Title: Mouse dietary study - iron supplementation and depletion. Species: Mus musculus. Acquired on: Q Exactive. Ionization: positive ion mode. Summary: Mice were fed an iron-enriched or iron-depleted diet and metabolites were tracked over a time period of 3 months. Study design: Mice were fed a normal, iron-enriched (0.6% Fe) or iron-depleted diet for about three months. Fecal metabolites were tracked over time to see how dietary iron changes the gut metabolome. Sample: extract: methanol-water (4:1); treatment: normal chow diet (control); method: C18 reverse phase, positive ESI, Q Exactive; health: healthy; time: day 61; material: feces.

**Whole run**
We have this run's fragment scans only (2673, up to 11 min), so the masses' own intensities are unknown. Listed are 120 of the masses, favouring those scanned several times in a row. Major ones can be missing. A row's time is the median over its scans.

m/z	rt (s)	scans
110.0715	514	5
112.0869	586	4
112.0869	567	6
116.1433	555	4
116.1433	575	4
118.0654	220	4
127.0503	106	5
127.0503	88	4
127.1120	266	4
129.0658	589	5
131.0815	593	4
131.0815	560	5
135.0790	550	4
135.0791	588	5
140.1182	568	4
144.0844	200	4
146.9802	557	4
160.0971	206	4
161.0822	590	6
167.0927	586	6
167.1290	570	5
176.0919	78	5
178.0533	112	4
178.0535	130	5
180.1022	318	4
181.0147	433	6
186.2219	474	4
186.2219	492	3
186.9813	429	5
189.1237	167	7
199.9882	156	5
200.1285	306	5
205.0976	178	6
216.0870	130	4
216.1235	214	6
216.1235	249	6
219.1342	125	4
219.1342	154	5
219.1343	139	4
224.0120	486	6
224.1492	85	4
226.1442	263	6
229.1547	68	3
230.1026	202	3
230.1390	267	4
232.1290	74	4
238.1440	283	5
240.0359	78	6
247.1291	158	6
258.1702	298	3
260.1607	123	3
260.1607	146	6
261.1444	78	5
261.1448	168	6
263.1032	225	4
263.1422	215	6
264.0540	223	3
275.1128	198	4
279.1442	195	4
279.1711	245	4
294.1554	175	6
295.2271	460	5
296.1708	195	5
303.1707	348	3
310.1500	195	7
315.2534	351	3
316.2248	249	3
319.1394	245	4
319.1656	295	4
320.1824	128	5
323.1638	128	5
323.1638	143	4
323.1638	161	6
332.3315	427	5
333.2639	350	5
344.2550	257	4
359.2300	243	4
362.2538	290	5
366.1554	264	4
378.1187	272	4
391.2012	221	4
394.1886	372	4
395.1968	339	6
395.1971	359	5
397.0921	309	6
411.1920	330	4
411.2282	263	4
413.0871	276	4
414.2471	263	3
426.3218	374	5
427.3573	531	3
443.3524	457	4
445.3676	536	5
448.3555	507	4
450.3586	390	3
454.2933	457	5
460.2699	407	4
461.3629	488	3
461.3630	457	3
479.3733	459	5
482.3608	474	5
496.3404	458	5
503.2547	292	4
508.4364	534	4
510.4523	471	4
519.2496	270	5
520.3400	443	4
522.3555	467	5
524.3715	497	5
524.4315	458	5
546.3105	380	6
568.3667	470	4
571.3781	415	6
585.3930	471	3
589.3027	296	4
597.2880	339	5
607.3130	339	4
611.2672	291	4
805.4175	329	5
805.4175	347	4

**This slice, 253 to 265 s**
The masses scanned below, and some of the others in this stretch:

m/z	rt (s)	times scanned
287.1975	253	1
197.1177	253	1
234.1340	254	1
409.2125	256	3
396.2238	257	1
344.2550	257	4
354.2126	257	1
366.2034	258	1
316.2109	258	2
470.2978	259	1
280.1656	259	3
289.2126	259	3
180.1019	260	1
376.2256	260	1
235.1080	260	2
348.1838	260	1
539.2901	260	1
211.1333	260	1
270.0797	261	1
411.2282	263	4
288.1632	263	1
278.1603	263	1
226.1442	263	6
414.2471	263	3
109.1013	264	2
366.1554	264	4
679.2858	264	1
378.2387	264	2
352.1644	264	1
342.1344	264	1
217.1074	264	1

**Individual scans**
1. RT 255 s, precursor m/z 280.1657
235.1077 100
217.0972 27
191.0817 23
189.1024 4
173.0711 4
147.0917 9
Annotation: Best ion formula, uncertain: C14H22N3O3+. (p = 0.86).
Annotated peaks: 147.0917 = C9H11N2+ loss of C5H11NO3; 189.1024 = C11H13N2O+ loss of C3H9NO2; 191.0817 = C10H11N2O2+ loss of C4H11NO; 217.0972 = C12H13N2O2+; 235.1077 = C12H15N2O3+ loss of C2H7N

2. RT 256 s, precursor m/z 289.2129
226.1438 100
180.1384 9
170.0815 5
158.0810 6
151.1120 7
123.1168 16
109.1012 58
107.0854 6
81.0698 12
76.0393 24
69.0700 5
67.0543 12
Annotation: Low-mass fragments fit 158.0810 C7H12NO3+, 151.1120 C10H15O+, 123.1168 C9H15+, 109.1012 C8H13+, 107.0854 C8H11+, 81.0698 C6H9+, 76.0393 C2H6NO2+, 69.0700 C5H9+, 67.0543 C5H7+. Ranked ion formulas (unconfirmed): C14H29N2O4+ 0.39.

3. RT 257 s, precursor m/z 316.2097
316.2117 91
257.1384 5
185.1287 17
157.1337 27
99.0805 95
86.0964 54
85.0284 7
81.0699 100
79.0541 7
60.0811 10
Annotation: Low-mass fragments fit 157.1337 C8H17N2O+, 99.0805 C6H11O+, 86.0964 C5H12N+, 85.0284 C4H5O2+, 81.0699 C6H9+, 79.0541 C6H7+, 60.0811 C3H10N+.

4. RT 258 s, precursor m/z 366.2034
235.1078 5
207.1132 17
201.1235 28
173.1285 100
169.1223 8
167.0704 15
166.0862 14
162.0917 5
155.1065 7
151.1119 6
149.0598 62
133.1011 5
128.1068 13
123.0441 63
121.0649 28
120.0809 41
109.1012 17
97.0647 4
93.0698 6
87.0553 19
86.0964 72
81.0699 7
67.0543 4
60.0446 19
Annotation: Ion C18H28N3O5+, likely [M+H]+ of C18H27N3O5; structure open. (p = 0.80).
Possible structures for C18H27N3O5 [M+H]+ (probability): Ser-Ile-Phe, CCC(C)C(NC(=O)C(N)CO)C(=O)NC(Cc1ccccc1)C(=O)O: 0.15; Ser-Leu-Phe, CC(C)CC(NC(=O)C(N)CO)C(=O)NC(Cc1ccccc1)C(=O)O: 0.14; Leu-Ser-Phe, CC(C)CC(N)C(=O)NC(CO)C(=O)NC(Cc1ccccc1)C(=O)O: 0.12; Ser-Phe-Ile, CCC(C)C(NC(=O)C(Cc1ccccc1)NC(=O)C(N)CO)C(=O)O: 0.06; Phe-Ser-Ile, CCC(C)C(NC(=O)C(CO)NC(=O)C(N)Cc1ccccc1)C(=O)O: 0.04; none of these: 0.49
Annotated peaks: 60.0446 = C2H6NO+; 67.0543 = C5H7+; 81.0699 = C6H9+; 86.0964 = C5H12N+; 87.0553 = C3H7N2O+; 93.0698 = C7H9+; 97.0647 = C6H9O+; 109.1012 = C8H13+; 120.0809 = C8H10N+; 121.0649 = C8H9O+; 123.0441 = C7H7O2+; 128.1068 = C7H14NO+; 133.1011 = C10H13+; 149.0598 = C9H9O2+; 151.1119 = C10H15O+; 155.1065 = C9H15O2+; 162.0917 = C10H12NO+; 166.0862 = C9H12NO2+; 167.0704 = C9H11O3+ loss of C9H17N3O2; 169.1223 = C10H17O2+ loss of C8H11N3O3; 173.1285 = C8H17N2O2+ loss of C10H11NO3; 201.1235 = C9H17N2O3+ loss of C9H11NO2; 207.1132 = C11H15N2O2+ loss of C7H13NO3; 235.1078 = C12H15N2O3+ loss of C6H13NO2

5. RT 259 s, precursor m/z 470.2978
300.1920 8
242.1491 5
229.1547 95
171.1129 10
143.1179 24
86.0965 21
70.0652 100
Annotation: Ion C22H40N5O6+, likely [M+H]+ of C22H39N5O6; structure open. (p = 0.98). Class: Polypeptides.
Annotated peaks: 70.0652 = C4H8N+; 86.0965 = C5H12N+; 143.1179 = C7H15N2O+; 171.1129 = C8H15N2O2+; 229.1547 = C11H21N2O3+; 242.1491 = C11H20N3O3+; 300.1920 = C14H26N3O4+ loss of C8H14N2O2

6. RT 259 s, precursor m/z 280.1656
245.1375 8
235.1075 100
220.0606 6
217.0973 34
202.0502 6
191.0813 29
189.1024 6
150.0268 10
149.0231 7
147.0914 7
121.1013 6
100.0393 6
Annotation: Best ion formula, uncertain: C14H22N3O3+. (p = 0.86).
Annotated peaks: 100.0393 = C4H6NO2+ loss of C10H16N2O; 121.1013 = C9H13+ loss of C5H9N3O3; 147.0914 = C9H11N2+ loss of C5H11NO3; 149.0231 = C8H5O3+ loss of C6H17N3; 189.1024 = C11H13N2O+ loss of C3H9NO2; 191.0813 = C10H11N2O2+ loss of C4H11NO; 217.0973 = C12H13N2O2+; 235.1075 = C12H15N2O3+ loss of C2H7N

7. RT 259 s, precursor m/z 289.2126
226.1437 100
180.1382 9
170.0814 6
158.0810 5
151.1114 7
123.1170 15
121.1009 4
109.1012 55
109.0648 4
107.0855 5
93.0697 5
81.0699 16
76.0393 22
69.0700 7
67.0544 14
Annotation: Ranked ion formulas (unconfirmed): C14H29N2O4+ 0.54. Top candidate: [M+H]+ of C14H28N2O4. If C14H29N2O4+: assigned product ions: 226.1437 C12H20NO3+, 180.1382 C11H18NO+, 158.0810 C7H12NO3+, 151.1114 C10H15O+, 123.1170 C9H15+, 121.1009 C9H13+, 109.1012 C8H13+, 109.0648 C7H9O+, 107.0855 C8H11+, 93.0697 C7H9+, 81.0699 C6H9+, 76.0393 C2H6NO2+, 69.0700 C5H9+, 67.0544 C5H7+.

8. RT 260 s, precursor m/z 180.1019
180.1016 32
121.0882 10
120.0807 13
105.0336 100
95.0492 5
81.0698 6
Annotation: Ion C10H14NO2+, likely [M+H]+ of C10H13NO2; structure open. (p = 0.85).
Possible structures (probability): Benzoylacetone, CC(=O)CC(=O)c1ccccc1 as [M+NH4]+: 0.06; N-(3-hydroxypropyl)benzamide, O=C(NCCCO)c1ccccc1 as [M+H]+: 0.05; N-(2-hydroxypropyl)benzamide, CC(O)CN=C(O)c1ccccc1 as [M+H]+: 0.03; none of these: 0.86
Annotated peaks: 81.0698 = C6H9+ loss of C4H5NO2; 95.0492 = C6H7O+ loss of C4H7NO; 105.0336 = C7H5O+ loss of C3H9NO; 120.0807 = C8H10N+ loss of C2H4O2; 180.1016 = C10H14NO2+ (precursor)

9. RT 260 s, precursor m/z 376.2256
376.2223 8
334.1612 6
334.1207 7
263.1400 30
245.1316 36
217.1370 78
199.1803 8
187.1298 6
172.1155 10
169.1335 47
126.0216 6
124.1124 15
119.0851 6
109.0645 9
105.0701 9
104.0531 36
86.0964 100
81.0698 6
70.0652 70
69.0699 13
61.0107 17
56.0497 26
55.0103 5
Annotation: Low-mass fragments fit 169.1335 C9H17N2O+, 124.1124 C8H14N+, 119.0851 C9H11+, 109.0645 C7H9O+, 105.0701 C8H9+, 86.0964 C5H12N+, 81.0698 C6H9+, 70.0652 C4H8N+, 69.0699 C5H9+, 56.0497 C3H6N+. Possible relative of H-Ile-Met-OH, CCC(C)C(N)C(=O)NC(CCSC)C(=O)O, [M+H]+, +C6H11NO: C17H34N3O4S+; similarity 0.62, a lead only.

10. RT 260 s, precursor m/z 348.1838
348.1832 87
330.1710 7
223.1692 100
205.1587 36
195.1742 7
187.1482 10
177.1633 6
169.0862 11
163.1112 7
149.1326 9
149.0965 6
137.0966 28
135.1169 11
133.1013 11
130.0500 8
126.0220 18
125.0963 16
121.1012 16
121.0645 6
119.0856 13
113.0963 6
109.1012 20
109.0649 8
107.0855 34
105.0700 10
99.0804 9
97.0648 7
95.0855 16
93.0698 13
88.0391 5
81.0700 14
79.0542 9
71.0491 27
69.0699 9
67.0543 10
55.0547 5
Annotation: Ion C16H30NO5S+, likely [M+H]+ of C16H29NO5S; structure open. (p = 0.75).
Annotated peaks: 55.0547 = C4H7+; 67.0543 = C5H7+; 69.0699 = C5H9+; 71.0491 = C4H7O+; 79.0542 = C6H7+; 81.0700 = C6H9+; 88.0391 = C3H6NO2+; 93.0698 = C7H9+; 95.0855 = C7H11+; 97.0648 = C6H9O+; 99.0804 = C6H11O+; 105.0700 = C8H9+; 107.0855 = C8H11+; 109.0649 = C7H9O+; 109.1012 = C8H13+; 113.0963 = C7H13O+; 119.0856 = C9H11+; 121.0645 = C8H9O+; 121.1012 = C9H13+; 125.0963 = C8H13O+; 126.0220 = C2H8NO3S+; 130.0500 = C5H8NO3+; 133.1013 = C10H13+; 135.1169 = C10H15+; 137.0966 = C9H13O+; 149.0965 = C10H13O+; 149.1326 = C11H17+ loss of C5H13NO5S; 163.1112 = C11H15O+; 169.0862 = C9H13O3+ loss of C7H17NO2S; 177.1633 = C13H21+ loss of C3H9NO5S; 187.1482 = C14H19+; 195.1742 = C13H23O+ loss of C3H7NO4S; 205.1587 = C14H21O+; 223.1692 = C14H23O2+ loss of C2H7NO3S; 348.1832 = C16H30NO5S+ (precursor)

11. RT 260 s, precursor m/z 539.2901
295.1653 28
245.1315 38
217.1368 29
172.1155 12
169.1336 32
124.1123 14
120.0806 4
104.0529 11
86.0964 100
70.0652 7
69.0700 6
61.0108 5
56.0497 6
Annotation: Ion C26H43N4O6S+, likely [M+H]+ of C26H42N4O6S; structure open. (p = 0.99).
Possible structures for C26H42N4O6S [M+H]+ (probability): CCC(C)C(NC(=O)C(CCSC)NC(=O)C(N)CC(C)C)C(=O)NC(Cc1ccc(O)cc1)C(=O)O (in silico): 0.06; CCC(C)C(N)C(=O)NC(CCSC)C(=O)NC(CC(C)C)C(=O)NC(Cc1ccc(O)cc1)C(=O)O (in silico): 0.05; CCC(C)C(N)C(=O)NC(CCSC)C(=O)NC(C(=O)NC(Cc1ccc(O)cc1)C(=O)O)C(C)CC (in silico): 0.05; none of these: 0.84
Annotated peaks: 56.0497 = C3H6N+; 61.0108 = C2H5S+; 69.0700 = C5H9+; 70.0652 = C4H8N+; 86.0964 = C5H12N+; 104.0529 = C4H10NS+; 120.0806 = C8H10N+; 124.1123 = C8H14N+; 169.1336 = C9H17N2O+; 172.1155 = C9H18NS+; 217.1368 = C10H21N2OS+; 295.1653 = C15H23N2O4+

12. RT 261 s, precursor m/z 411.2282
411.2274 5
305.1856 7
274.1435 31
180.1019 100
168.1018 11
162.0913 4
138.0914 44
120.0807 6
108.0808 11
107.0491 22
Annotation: Ion C24H31N2O4+, likely [M+H]+ of C24H30N2O4; structure open. (p = 0.89).
Annotated peaks: 107.0491 = C7H7O+; 108.0808 = C7H10N+; 120.0807 = C8H10N+; 138.0914 = C8H12NO+; 162.0913 = C10H12NO+; 168.1018 = C9H14NO2+; 180.1019 = C10H14NO2+; 274.1435 = C16H20NO3+ loss of C8H11NO; 305.1856 = C17H25N2O3+ loss of C7H6O; 411.2274 = C24H31N2O4+ (precursor)

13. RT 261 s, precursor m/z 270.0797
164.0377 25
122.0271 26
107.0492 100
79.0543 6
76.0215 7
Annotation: Ion C12H16NO4S+, likely [M+H]+ of C12H15NO4S; structure open. (p = 0.96). Class: Carboxylic acids and derivatives.
Possible structures for C12H15NO4S [M+H]+ (probability): NC(CSC(CC(=O)O)c1ccccc1)C(=O)O (in silico): 0.21; none of these: 0.79
Annotated peaks: 76.0215 = C2H6NS+ loss of C10H10O4; 79.0543 = C6H7+ loss of C6H9NO4S; 107.0492 = C7H7O+ loss of C5H9NO3S; 122.0271 = C3H8NO2S+ loss of C9H8O2; 164.0377 = C5H10NO3S+ loss of C7H6O

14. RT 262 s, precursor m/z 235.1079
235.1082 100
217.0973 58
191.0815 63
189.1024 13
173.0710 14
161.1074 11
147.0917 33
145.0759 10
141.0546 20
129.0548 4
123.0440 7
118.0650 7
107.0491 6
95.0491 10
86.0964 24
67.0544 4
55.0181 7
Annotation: The ion is C12H15N2O3+. (p = 0.98).
Annotated peaks: 55.0181 = C3H3O+ loss of C9H12N2O2; 67.0544 = C5H7+ loss of C7H8N2O3; 95.0491 = C6H7O+ loss of C6H8N2O2; 107.0491 = C7H7O+ loss of C5H8N2O2; 118.0650 = C8H8N+ loss of C4H7NO3; 123.0440 = C7H7O2+ loss of C5H8N2O; 129.0548 = C6H9O3+ loss of C6H6N2; 141.0546 = C7H9O3+ loss of C5H6N2; 145.0759 = C9H9N2+ loss of C3H6O3; 147.0917 = C9H11N2+ loss of C3H4O3; 161.1074 = C10H13N2+ loss of C2H2O3; 173.0710 = C10H9N2O+ loss of C2H6O2; 189.1024 = C11H13N2O+ loss of CH2O2; 191.0815 = C10H11N2O2+ loss of C2H4O; 217.0973 = C12H13N2O2+ loss of H2O; 235.1082 = C12H15N2O3+ (precursor)

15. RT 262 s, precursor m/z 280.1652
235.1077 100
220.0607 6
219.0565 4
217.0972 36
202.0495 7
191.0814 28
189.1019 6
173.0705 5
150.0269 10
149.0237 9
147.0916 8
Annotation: Best ion formula, uncertain: C14H22N3O3+. (p = 0.86).
Annotated peaks: 147.0916 = C9H11N2+ loss of C5H11NO3; 149.0237 = C8H5O3+ loss of C6H17N3; 189.1019 = C11H13N2O+ loss of C3H9NO2; 191.0814 = C10H11N2O2+ loss of C4H11NO; 217.0972 = C12H13N2O2+; 235.1077 = C12H15N2O3+ loss of C2H7N

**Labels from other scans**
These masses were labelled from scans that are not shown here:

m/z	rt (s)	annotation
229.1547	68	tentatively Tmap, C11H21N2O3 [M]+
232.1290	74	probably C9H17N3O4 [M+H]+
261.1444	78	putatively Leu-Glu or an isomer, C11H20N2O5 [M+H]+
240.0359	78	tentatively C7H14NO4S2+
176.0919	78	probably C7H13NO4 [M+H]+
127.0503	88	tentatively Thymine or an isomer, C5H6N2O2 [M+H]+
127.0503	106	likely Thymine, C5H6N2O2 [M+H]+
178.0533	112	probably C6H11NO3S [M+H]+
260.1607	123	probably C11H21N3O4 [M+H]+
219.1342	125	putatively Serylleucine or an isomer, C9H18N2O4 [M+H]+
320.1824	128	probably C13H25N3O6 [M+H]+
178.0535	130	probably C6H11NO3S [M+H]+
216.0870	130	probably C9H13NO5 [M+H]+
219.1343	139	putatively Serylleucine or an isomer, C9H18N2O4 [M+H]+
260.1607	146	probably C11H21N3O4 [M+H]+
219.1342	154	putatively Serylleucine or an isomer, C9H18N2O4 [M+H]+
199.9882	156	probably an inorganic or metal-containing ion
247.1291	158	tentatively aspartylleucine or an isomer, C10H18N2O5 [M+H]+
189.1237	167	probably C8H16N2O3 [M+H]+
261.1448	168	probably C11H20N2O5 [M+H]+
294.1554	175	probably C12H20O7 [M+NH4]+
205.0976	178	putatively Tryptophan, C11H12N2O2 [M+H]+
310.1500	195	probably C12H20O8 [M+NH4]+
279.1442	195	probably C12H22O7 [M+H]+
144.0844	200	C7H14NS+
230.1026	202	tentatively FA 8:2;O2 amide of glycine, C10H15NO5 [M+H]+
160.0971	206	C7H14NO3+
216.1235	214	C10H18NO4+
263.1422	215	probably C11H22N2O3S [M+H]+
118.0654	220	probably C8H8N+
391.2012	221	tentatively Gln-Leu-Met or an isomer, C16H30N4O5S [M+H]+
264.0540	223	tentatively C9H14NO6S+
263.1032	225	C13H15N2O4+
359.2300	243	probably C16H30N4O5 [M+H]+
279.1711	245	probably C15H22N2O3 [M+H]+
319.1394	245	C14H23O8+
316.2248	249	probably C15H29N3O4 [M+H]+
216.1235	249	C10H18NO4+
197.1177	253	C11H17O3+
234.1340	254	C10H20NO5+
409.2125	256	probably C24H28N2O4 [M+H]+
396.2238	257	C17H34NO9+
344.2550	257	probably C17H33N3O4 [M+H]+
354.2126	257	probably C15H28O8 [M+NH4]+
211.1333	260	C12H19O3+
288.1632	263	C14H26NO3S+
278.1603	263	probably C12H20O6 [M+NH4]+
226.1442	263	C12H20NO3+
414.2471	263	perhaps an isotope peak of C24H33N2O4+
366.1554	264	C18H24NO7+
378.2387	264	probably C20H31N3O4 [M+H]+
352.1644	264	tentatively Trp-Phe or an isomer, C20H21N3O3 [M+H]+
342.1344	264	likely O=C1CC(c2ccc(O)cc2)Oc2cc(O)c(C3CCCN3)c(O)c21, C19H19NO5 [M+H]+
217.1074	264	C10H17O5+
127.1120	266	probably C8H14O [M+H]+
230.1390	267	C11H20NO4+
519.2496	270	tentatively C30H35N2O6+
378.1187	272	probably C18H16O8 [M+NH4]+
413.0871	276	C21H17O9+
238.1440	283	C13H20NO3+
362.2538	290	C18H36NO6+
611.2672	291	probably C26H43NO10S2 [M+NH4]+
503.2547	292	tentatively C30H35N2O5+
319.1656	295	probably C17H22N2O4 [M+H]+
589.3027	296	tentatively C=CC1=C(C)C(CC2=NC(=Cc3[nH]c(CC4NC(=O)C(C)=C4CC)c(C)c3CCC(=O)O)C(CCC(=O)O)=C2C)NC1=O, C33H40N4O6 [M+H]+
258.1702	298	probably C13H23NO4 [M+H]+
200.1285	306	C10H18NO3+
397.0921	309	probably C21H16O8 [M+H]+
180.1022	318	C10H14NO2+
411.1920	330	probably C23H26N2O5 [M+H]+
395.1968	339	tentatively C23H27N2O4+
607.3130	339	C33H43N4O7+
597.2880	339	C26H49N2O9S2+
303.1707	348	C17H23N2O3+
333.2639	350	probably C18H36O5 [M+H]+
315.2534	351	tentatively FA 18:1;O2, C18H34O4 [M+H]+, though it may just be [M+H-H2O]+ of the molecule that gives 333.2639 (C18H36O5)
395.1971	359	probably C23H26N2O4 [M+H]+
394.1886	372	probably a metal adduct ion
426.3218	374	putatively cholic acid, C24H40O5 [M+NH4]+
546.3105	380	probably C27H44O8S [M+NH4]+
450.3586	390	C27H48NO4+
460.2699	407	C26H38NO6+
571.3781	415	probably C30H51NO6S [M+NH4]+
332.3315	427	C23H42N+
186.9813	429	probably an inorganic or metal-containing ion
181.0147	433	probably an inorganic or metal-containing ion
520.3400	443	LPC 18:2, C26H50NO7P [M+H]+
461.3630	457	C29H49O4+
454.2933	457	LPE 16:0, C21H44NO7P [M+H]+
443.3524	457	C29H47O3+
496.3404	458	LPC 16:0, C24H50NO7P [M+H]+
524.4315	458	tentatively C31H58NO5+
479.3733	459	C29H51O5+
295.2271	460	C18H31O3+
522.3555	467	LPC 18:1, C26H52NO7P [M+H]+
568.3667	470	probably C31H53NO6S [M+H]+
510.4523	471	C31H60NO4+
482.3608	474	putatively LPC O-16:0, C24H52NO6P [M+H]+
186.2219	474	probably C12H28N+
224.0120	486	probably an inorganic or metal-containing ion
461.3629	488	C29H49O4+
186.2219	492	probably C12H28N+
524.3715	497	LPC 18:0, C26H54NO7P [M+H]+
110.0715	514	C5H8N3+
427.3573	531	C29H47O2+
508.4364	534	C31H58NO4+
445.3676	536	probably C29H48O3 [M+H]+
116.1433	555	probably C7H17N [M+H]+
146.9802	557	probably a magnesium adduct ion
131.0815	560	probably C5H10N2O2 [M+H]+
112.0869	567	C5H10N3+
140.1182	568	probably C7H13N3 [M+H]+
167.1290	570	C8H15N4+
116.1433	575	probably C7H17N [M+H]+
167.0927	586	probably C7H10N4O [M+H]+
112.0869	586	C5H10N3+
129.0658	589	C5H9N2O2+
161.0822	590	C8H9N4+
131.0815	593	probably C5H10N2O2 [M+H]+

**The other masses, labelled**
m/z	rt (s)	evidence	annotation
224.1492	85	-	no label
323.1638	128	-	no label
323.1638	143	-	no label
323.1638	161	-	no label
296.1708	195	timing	probably [M+NH4]+ of the molecule that gives 279.1442 (C12H22O7)
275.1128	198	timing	probably [M+H-H2O]+ of the molecule that gives 310.1500 (C12H20O8)
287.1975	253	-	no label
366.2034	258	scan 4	probably C18H27N3O5 [M+H]+
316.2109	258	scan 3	no label
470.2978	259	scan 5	probably C22H39N5O6 [M+H]+
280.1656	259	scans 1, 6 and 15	tentatively C14H22N3O3+
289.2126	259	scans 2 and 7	no label
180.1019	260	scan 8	probably C10H13NO2 [M+H]+
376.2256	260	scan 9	no label
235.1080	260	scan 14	C12H15N2O3+
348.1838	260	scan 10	probably C16H29NO5S [M+H]+
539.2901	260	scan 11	probably C26H42N4O6S [M+H]+
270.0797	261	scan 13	probably C12H15NO4S [M+H]+
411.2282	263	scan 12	probably C24H30N2O4 [M+H]+
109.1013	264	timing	probably [M+H-H2O]+ of the molecule that gives 127.1120 (C8H14O)
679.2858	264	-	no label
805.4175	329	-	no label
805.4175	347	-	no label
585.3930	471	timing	probably [M+NH4]+ of the molecule that gives 568.3667 (C31H53NO6S)
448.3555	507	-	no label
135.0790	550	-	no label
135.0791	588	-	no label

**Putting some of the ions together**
- At 195 s, 2 masses probably come from one molecule, C12H20O8: 310.1500 [M+NH4]+ and 275.1128 [M+H-H2O]+.
- At 195 s, 2 masses probably come from one molecule, C12H22O7: 279.1442 [M+H]+ and 296.1708 [M+NH4]+.
- At 266 s, 2 masses probably come from one molecule, C8H14O: 127.1120 [M+H]+ and 109.1013 [M+H-H2O]+.
- At 470 s, 2 masses probably come from one molecule, C31H53NO6S: 568.3667 [M+H]+ and 585.3930 [M+NH4]+.